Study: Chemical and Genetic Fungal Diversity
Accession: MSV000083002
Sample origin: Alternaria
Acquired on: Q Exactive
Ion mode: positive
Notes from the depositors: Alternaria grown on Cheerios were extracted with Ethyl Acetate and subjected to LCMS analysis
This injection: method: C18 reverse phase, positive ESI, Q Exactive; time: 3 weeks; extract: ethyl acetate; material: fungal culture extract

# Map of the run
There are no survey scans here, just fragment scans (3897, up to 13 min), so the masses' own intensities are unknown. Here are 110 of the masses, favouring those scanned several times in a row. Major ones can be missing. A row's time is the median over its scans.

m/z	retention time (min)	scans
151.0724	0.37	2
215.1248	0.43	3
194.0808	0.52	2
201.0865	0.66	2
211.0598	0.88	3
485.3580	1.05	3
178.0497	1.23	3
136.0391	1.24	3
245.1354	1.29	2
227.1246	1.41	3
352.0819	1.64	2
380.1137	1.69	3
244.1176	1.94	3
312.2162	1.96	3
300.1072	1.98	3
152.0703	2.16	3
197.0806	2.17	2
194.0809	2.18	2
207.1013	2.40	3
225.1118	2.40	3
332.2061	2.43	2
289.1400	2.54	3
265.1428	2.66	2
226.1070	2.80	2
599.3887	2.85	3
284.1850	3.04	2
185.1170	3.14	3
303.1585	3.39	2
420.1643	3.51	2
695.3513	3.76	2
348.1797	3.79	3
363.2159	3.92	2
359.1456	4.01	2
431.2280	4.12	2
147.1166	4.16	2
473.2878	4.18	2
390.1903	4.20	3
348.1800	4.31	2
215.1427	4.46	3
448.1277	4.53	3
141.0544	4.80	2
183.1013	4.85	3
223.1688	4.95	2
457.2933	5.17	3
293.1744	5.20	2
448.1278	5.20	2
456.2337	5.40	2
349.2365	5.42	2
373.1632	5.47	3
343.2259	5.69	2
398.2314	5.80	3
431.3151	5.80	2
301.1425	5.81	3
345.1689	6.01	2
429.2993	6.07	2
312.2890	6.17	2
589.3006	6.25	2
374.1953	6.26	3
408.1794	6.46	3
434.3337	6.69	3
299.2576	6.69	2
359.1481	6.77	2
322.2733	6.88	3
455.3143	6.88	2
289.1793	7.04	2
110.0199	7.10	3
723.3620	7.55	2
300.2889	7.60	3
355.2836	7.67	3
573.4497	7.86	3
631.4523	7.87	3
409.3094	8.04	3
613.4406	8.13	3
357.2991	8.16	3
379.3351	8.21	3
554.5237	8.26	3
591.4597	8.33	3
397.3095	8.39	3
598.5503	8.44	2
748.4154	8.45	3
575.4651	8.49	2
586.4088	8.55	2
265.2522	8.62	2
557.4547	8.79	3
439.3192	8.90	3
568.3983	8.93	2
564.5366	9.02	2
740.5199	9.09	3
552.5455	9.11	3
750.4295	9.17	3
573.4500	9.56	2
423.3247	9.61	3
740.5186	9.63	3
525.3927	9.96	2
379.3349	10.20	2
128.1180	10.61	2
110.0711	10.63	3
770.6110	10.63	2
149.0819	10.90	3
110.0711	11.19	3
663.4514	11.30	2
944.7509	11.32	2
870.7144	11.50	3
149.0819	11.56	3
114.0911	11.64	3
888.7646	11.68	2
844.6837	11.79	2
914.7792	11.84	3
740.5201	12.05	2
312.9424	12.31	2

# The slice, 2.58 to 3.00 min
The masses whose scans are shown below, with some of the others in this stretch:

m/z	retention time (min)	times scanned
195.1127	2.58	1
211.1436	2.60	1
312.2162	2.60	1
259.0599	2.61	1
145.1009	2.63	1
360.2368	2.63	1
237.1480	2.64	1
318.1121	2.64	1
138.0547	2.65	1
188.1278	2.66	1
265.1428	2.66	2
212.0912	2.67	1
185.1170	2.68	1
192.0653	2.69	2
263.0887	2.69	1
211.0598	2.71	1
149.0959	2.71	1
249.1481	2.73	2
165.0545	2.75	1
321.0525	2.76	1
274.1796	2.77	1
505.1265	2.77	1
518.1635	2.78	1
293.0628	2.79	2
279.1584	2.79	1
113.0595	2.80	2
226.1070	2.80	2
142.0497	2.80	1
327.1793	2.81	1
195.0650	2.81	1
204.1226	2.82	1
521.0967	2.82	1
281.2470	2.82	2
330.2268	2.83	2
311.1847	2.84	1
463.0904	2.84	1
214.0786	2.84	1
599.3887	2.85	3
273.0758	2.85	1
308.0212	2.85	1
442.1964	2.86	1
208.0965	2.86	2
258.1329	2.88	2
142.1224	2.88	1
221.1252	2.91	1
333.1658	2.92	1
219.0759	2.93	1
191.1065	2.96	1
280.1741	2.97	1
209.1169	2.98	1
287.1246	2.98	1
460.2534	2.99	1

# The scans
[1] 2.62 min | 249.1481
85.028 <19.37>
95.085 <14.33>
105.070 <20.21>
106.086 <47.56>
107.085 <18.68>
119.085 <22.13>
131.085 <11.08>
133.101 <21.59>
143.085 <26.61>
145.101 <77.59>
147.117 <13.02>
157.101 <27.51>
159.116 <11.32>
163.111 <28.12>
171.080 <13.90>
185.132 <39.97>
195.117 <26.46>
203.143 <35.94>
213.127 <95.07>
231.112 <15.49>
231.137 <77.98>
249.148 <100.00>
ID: C15H21O3+; most likely C15H20O3 as [M+H]+. No structure assigned. (p = 0.77).
Annotated peaks: 249.148 C15H21O3+ precursor; 231.137 C15H19O2+; 213.127 C15H17O+; 203.143 C14H19O+; 195.117 C15H15+; 185.132 C14H17+; 171.080 C12H11O+; 163.111 C11H15O+; 159.116 C12H15+; 157.101 C12H13+; 145.101 C11H13+; 143.085 C11H11+; 131.085 C10H11+; 119.085 C9H11+; 107.085 C8H11+; 105.070 C8H9+; 95.085 C7H11+; 85.028 C4H5O2+

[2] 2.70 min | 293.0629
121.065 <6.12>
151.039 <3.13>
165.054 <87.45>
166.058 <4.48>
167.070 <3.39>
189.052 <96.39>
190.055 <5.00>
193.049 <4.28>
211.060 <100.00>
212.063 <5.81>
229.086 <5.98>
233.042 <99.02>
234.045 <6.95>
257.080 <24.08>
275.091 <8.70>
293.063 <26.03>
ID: C12H14NaO7+; most likely C12H14O7 as [M+Na]+. No structure assigned. (p = 0.99).
Annotated peaks: 293.063 C12H14NaO7+ precursor; 233.042 C10H10NaO5+; 211.060 C10H11O5+; 193.049 C10H9O4+; 189.052 C9H10NaO3+; 165.054 C9H9O3+; 121.065 C8H9O+

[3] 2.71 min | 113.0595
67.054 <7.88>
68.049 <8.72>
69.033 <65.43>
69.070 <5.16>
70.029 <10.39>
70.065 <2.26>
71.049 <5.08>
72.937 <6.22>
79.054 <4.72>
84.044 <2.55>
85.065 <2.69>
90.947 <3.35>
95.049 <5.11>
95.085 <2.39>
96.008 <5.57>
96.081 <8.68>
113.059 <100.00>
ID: Ion formula C6H9O2+; adduct and structure open. (p = 1.00).
Annotated peaks: 113.059 C6H9O2+ precursor; 95.049 C6H7O+; 85.065 C5H9O+; 71.049 C4H7O+; 69.070 C5H9+; 69.033 C4H5O+; 67.054 C5H7+
Ranked candidates for C6H10O3 [M+H-H2O]+: (Hydroxyethyl)methacrylate, C=C(C)C(=O)OCCO, p=0.14; other, p=0.86

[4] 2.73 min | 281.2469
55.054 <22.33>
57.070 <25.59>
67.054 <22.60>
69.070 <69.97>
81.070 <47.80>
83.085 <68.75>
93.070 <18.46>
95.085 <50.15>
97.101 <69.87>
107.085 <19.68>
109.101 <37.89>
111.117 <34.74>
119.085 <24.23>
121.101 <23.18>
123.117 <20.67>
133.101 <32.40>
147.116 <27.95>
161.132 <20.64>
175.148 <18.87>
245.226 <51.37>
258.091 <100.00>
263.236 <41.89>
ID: Ion C18H33O2+; neutral C18H32O2, RDBE 3; structure open.
Annotated peaks: 263.236 C18H31O+; 245.226 C18H29+; 123.117 C9H15+; 119.085 C9H11+; 111.117 C8H15+; 109.101 C8H13+; 107.085 C8H11+; 97.101 C7H13+; 95.085 C7H11+; 93.070 C7H9+; 83.085 C6H11+; 81.070 C6H9+; 69.070 C5H9+; 67.054 C5H7+; 57.070 C4H9+; 55.054 C4H7+

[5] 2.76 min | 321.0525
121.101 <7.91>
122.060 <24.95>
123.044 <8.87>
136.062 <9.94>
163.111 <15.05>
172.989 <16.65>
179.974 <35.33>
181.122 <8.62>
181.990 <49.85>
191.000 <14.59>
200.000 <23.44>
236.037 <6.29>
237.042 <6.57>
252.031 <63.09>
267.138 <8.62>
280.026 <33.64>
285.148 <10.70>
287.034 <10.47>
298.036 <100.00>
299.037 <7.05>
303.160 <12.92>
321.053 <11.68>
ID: Reads as iron adduct ion (FeC13H17N2O4+). (p = 0.72)

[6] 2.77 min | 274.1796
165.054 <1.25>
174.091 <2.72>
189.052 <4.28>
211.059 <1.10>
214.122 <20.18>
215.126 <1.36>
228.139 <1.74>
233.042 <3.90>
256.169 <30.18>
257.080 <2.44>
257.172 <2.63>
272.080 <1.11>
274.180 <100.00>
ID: C17H24NO2+; most likely C17H23NO2 as [M+H]+. No structure assigned. (p = 0.85).
Annotated peaks: 274.180 C17H24NO2+ precursor; 256.169 C17H22NO+; 228.139 C15H18NO+; 214.122 C14H16NO+; 174.091 C11H12NO+

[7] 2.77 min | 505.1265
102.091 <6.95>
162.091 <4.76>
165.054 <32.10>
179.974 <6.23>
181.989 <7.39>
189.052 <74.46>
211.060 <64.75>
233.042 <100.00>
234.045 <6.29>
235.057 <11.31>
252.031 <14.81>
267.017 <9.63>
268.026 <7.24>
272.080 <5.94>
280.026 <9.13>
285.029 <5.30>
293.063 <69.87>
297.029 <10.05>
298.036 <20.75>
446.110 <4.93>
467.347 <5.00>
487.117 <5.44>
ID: Reads as iron adduct ion (FeC16H35NO11S+). A better scan would help confirm this. (p = 0.75)

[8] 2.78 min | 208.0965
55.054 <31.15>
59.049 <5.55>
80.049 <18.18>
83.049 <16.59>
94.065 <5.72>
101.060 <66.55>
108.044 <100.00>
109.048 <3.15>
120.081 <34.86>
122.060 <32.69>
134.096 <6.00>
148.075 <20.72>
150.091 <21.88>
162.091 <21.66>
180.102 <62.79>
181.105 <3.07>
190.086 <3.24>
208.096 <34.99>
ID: Ion formula C11H14NO3+; adduct and structure open. (p = 0.99).
Annotated peaks: 208.096 C11H14NO3+ precursor; 180.102 C10H14NO2+; 162.091 C10H12NO+; 150.091 C9H12NO+; 148.075 C9H10NO+; 134.096 C9H12N+; 122.060 C7H8NO+; 120.081 C8H10N+; 108.044 C6H6NO+; 101.060 C5H9O2+; 94.065 C6H8N+; 83.049 C5H7O+; 80.049 C5H6N+; 59.049 C3H7O+; 55.054 C4H7+

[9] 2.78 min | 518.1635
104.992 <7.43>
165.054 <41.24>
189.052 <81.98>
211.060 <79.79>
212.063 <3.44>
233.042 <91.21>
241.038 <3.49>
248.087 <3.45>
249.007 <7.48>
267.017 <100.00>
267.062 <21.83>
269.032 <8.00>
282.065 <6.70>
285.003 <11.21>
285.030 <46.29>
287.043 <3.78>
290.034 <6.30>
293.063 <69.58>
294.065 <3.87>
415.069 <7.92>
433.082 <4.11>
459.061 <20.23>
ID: No annotation.

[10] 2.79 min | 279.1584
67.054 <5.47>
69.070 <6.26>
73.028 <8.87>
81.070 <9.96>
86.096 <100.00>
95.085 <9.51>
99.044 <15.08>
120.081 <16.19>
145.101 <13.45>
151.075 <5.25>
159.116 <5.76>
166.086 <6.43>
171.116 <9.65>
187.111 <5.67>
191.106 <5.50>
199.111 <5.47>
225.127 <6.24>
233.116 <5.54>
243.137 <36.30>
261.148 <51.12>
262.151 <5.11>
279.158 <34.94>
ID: Neutral losses: H2O to 261.148, 2 H2O to 243.137. Fragments with one fitting formula: 171.116 C13H15+, 159.116 C12H15+, 151.075 C9H11O2+, 145.101 C11H13+, 120.081 C8H10N+, 99.044 C5H7O2+, 95.085 C7H11+, 86.096 C5H12N+, 81.070 C6H9+, 73.028 C3H5O2+, 69.070 C5H9+, 67.054 C5H7+.

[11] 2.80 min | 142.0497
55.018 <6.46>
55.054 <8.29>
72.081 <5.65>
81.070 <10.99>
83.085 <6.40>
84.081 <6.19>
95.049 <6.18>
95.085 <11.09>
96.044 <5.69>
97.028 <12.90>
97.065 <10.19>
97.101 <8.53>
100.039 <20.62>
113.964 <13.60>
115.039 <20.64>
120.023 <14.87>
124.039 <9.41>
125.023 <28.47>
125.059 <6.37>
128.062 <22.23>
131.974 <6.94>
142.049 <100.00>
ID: Ion formula C6H8NO3+; adduct and structure open. A better scan would help confirm this.

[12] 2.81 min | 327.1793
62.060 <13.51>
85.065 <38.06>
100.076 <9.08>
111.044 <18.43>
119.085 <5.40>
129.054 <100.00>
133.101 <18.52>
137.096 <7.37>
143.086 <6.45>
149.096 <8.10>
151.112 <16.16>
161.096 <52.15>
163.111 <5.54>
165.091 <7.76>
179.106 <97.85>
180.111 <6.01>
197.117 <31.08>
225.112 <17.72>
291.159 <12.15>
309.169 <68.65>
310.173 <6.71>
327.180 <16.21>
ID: Ion formula C17H27O6+; adduct and structure open. (p = 0.91).
Annotated peaks: 327.180 C17H27O6+ precursor; 309.169 C17H25O5+; 291.159 C17H23O4+; 225.112 C12H17O4+; 197.117 C11H17O3+; 179.106 C11H15O2+; 165.091 C10H13O2+; 163.111 C11H15O+; 161.096 C11H13O+; 151.112 C10H15O+; 149.096 C10H13O+; 143.086 C11H11+; 137.096 C9H13O+; 129.054 C6H9O3+; 119.085 C9H11+; 111.044 C6H7O2+; 85.065 C5H9O+

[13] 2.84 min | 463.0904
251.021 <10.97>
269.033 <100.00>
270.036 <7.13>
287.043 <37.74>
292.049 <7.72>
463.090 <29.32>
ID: Tentative formulas, best first: C19H19N4O8S+, score 0.40.

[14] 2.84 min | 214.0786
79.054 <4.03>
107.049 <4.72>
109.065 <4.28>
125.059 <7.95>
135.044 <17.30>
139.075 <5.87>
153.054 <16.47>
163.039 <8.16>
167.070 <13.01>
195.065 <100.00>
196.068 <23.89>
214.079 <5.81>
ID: C10H13O5+; most likely C10H12O5 as [M+H]+. No structure assigned. The selected precursor is its M+1 isotope peak. (p = 0.92)

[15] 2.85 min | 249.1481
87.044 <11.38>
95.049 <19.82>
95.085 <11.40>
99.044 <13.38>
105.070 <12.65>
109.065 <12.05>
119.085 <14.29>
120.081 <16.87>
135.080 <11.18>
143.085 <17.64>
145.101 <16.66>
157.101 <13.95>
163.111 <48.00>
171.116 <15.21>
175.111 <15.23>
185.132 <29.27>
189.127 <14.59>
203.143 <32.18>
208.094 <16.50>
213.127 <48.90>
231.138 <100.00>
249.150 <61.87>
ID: Level 3: C15H20O3 | [M+H]+ | parthenolide or isomer | C=C1C(=O)OC2C1CCC(C)=CCCC1(C)OC21 Alternative with the same formula: Damsin (C=C1C(=O)OC2C1CCC(C)C1CCC(=O)C12C). Belongs to Lipids and lipid-like molecules > Prenol lipids.
Annotated peaks: 249.150 C15H21O3+ precursor; 231.138 C15H19O2+; 213.127 C15H17O+; 203.143 C14H19O+; 189.127 C13H17O+; 185.132 C14H17+; 175.111 C12H15O+; 171.116 C13H15+; 157.101 C12H13+; 145.101 C11H13+; 143.085 C11H11+; 119.085 C9H11+; 109.065 C7H9O+; 105.070 C8H9+; 95.085 C7H11+

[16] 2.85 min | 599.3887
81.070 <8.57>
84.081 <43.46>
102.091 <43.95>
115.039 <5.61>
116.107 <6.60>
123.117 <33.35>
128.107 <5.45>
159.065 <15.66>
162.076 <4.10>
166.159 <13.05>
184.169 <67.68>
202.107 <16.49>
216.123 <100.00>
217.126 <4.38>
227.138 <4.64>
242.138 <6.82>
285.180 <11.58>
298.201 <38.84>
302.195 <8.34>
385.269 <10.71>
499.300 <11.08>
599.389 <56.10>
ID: Best ion formula, uncertain: C31H55N2O9+. (p = 0.67).
Annotated peaks: 599.389 C31H55N2O9+ precursor; 499.300 C25H43N2O8+; 385.269 C20H37N2O5+; 302.195 C15H28NO5+; 298.201 C16H28NO4+; 285.180 C14H25N2O4+; 242.138 C12H20NO4+; 227.138 C11H19N2O3+; 216.123 C10H18NO4+; 202.107 C9H16NO4+; 184.169 C11H22NO+; 166.159 C11H20N+; 162.076 C6H12NO4+; 159.065 C7H11O4+; 128.107 C7H14NO+; 123.117 C9H15+; 116.107 C6H14NO+; 115.039 C5H7O3+; 102.091 C5H12NO+; 84.081 C5H10N+; 81.070 C6H9+

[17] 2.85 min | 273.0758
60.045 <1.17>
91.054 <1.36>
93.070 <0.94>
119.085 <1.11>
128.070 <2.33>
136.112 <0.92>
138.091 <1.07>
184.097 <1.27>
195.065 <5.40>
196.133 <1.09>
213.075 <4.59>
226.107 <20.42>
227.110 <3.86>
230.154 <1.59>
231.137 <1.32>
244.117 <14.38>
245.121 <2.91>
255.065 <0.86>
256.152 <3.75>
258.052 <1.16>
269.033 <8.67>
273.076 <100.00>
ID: Best ion formula, uncertain: C15H13O5+. A better scan would help confirm this.

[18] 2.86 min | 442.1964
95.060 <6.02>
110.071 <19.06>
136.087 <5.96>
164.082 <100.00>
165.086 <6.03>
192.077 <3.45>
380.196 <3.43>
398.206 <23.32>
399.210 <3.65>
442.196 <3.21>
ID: C23H28N3O6+; most likely C23H27N3O6 as [M+H]+. No structure assigned. (p = 0.86).
Annotated peaks: 442.196 C23H28N3O6+ precursor; 398.206 C22H28N3O4+; 164.082 C8H10N3O+; 136.087 C7H10N3+; 110.071 C5H8N3+; 95.060 C5H7N2+

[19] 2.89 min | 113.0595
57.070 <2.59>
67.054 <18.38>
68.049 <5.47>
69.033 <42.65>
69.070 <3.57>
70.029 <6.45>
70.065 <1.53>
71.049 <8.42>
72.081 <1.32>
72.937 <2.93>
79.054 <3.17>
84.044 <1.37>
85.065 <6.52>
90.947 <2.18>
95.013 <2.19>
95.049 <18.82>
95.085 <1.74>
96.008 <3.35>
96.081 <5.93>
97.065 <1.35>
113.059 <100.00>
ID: Ion formula C6H9O2+; adduct and structure open. (p = 1.00).
Annotated peaks: 113.059 C6H9O2+ precursor; 95.049 C6H7O+; 85.065 C5H9O+; 71.049 C4H7O+; 69.070 C5H9+; 69.033 C4H5O+; 67.054 C5H7+; 57.070 C4H9+
Ranked candidates for C6H10O3 [M+H-H2O]+: (Hydroxyethyl)methacrylate, C=C(C)C(=O)OCCO, p=0.14; other, p=0.86

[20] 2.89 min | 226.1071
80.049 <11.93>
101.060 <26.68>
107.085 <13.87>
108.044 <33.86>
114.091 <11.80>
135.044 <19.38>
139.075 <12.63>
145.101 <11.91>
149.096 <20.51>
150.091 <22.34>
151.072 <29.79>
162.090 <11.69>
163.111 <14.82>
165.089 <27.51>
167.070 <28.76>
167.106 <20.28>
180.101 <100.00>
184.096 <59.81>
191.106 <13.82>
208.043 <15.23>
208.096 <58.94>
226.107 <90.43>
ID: Ion formula C11H16NO4+; adduct and structure open. (p = 1.00).
Annotated peaks: 226.107 C11H16NO4+ precursor; 208.096 C11H14NO3+; 184.096 C9H14NO3+; 180.101 C10H14NO2+; 167.106 C10H15O2+; 167.070 C9H11O3+; 162.090 C10H12NO+; 150.091 C9H12NO+; 149.096 C10H13O+; 139.075 C8H11O2+; 135.044 C8H7O2+; 114.091 C6H12NO+; 108.044 C6H6NO+; 107.085 C8H11+; 101.060 C5H9O2+; 80.049 C5H6N+

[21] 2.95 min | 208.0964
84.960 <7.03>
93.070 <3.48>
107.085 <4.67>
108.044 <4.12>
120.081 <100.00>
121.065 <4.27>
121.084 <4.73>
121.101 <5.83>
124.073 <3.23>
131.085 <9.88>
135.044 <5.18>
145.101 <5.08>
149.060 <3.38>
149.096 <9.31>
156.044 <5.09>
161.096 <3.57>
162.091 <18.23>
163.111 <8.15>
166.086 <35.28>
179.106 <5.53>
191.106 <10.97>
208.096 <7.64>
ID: Ion formula C11H14NO3+; adduct and structure open. (p = 1.00). Likely class: Carboxylic acids and derivatives.
Annotated peaks: 208.096 C11H14NO3+ precursor; 166.086 C9H12NO2+; 162.091 C10H12NO+; 156.044 C10H6NO+; 149.096 C10H13O+; 135.044 C8H7O2+; 131.085 C10H11+; 121.065 C8H9O+; 120.081 C8H10N+; 108.044 C6H6NO+; 107.085 C8H11+

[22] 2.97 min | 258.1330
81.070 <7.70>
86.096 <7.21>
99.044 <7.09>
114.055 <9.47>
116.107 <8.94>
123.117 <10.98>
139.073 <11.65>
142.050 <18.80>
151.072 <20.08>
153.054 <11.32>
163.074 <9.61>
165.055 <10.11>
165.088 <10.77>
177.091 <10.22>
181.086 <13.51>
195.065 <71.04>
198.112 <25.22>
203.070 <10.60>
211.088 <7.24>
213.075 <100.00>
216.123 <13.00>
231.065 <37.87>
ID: Ion formula C12H20NO5+; adduct and structure open. (p = 0.97).
Annotated peaks: 216.123 C10H18NO4+; 213.075 C10H13O5+; 198.112 C10H16NO3+; 195.065 C10H11O4+; 181.086 C10H13O3+; 177.091 C11H13O2+; 165.055 C9H9O3+; 153.054 C8H9O3+; 123.117 C9H15+; 99.044 C5H7O2+; 81.070 C6H9+

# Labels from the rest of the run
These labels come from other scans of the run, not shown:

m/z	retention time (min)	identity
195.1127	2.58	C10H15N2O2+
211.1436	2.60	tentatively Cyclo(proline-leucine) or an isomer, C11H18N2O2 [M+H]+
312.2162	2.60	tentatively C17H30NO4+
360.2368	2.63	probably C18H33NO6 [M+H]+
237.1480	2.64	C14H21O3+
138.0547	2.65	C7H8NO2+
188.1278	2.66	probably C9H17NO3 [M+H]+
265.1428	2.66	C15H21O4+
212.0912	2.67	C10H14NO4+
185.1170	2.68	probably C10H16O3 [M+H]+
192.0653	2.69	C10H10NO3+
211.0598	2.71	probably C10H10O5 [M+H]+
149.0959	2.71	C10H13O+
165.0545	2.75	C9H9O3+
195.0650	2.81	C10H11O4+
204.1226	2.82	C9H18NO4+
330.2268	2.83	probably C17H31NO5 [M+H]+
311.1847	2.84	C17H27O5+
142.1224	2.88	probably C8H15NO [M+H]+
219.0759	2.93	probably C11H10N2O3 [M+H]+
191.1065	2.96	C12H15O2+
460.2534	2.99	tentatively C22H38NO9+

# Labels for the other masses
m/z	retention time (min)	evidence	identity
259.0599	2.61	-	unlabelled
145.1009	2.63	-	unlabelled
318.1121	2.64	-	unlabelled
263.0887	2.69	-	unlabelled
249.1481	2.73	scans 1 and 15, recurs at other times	tentatively parthenolide or an isomer, C15H20O3 [M+H]+ (perhaps background, or a peak's tail)
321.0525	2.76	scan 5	probably an iron adduct ion
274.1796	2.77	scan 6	probably C17H23NO2 [M+H]+
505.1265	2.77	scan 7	probably an iron adduct ion
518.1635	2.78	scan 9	unlabelled
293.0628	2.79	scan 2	probably C12H14O7 [M+Na]+
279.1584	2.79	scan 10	unlabelled
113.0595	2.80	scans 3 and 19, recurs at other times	C6H9O2+ (perhaps background, or a peak's tail)
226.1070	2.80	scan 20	C11H16NO4+
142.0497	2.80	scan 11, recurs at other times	probably C6H8NO3+ (perhaps background, or a peak's tail)
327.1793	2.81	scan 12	C17H27O6+
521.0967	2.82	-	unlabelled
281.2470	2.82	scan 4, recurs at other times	C18H33O2+ (perhaps background, or a peak's tail)
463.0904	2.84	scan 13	unlabelled
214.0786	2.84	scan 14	perhaps an isotope peak of C10H13O5+
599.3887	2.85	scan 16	tentatively C31H55N2O9+
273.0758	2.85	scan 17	tentatively C15H13O5+
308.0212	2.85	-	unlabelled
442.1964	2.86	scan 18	probably C23H27N3O6 [M+H]+
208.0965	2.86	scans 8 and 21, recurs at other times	C11H14NO3+ (perhaps background, or a peak's tail)
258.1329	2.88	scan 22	C12H20NO5+
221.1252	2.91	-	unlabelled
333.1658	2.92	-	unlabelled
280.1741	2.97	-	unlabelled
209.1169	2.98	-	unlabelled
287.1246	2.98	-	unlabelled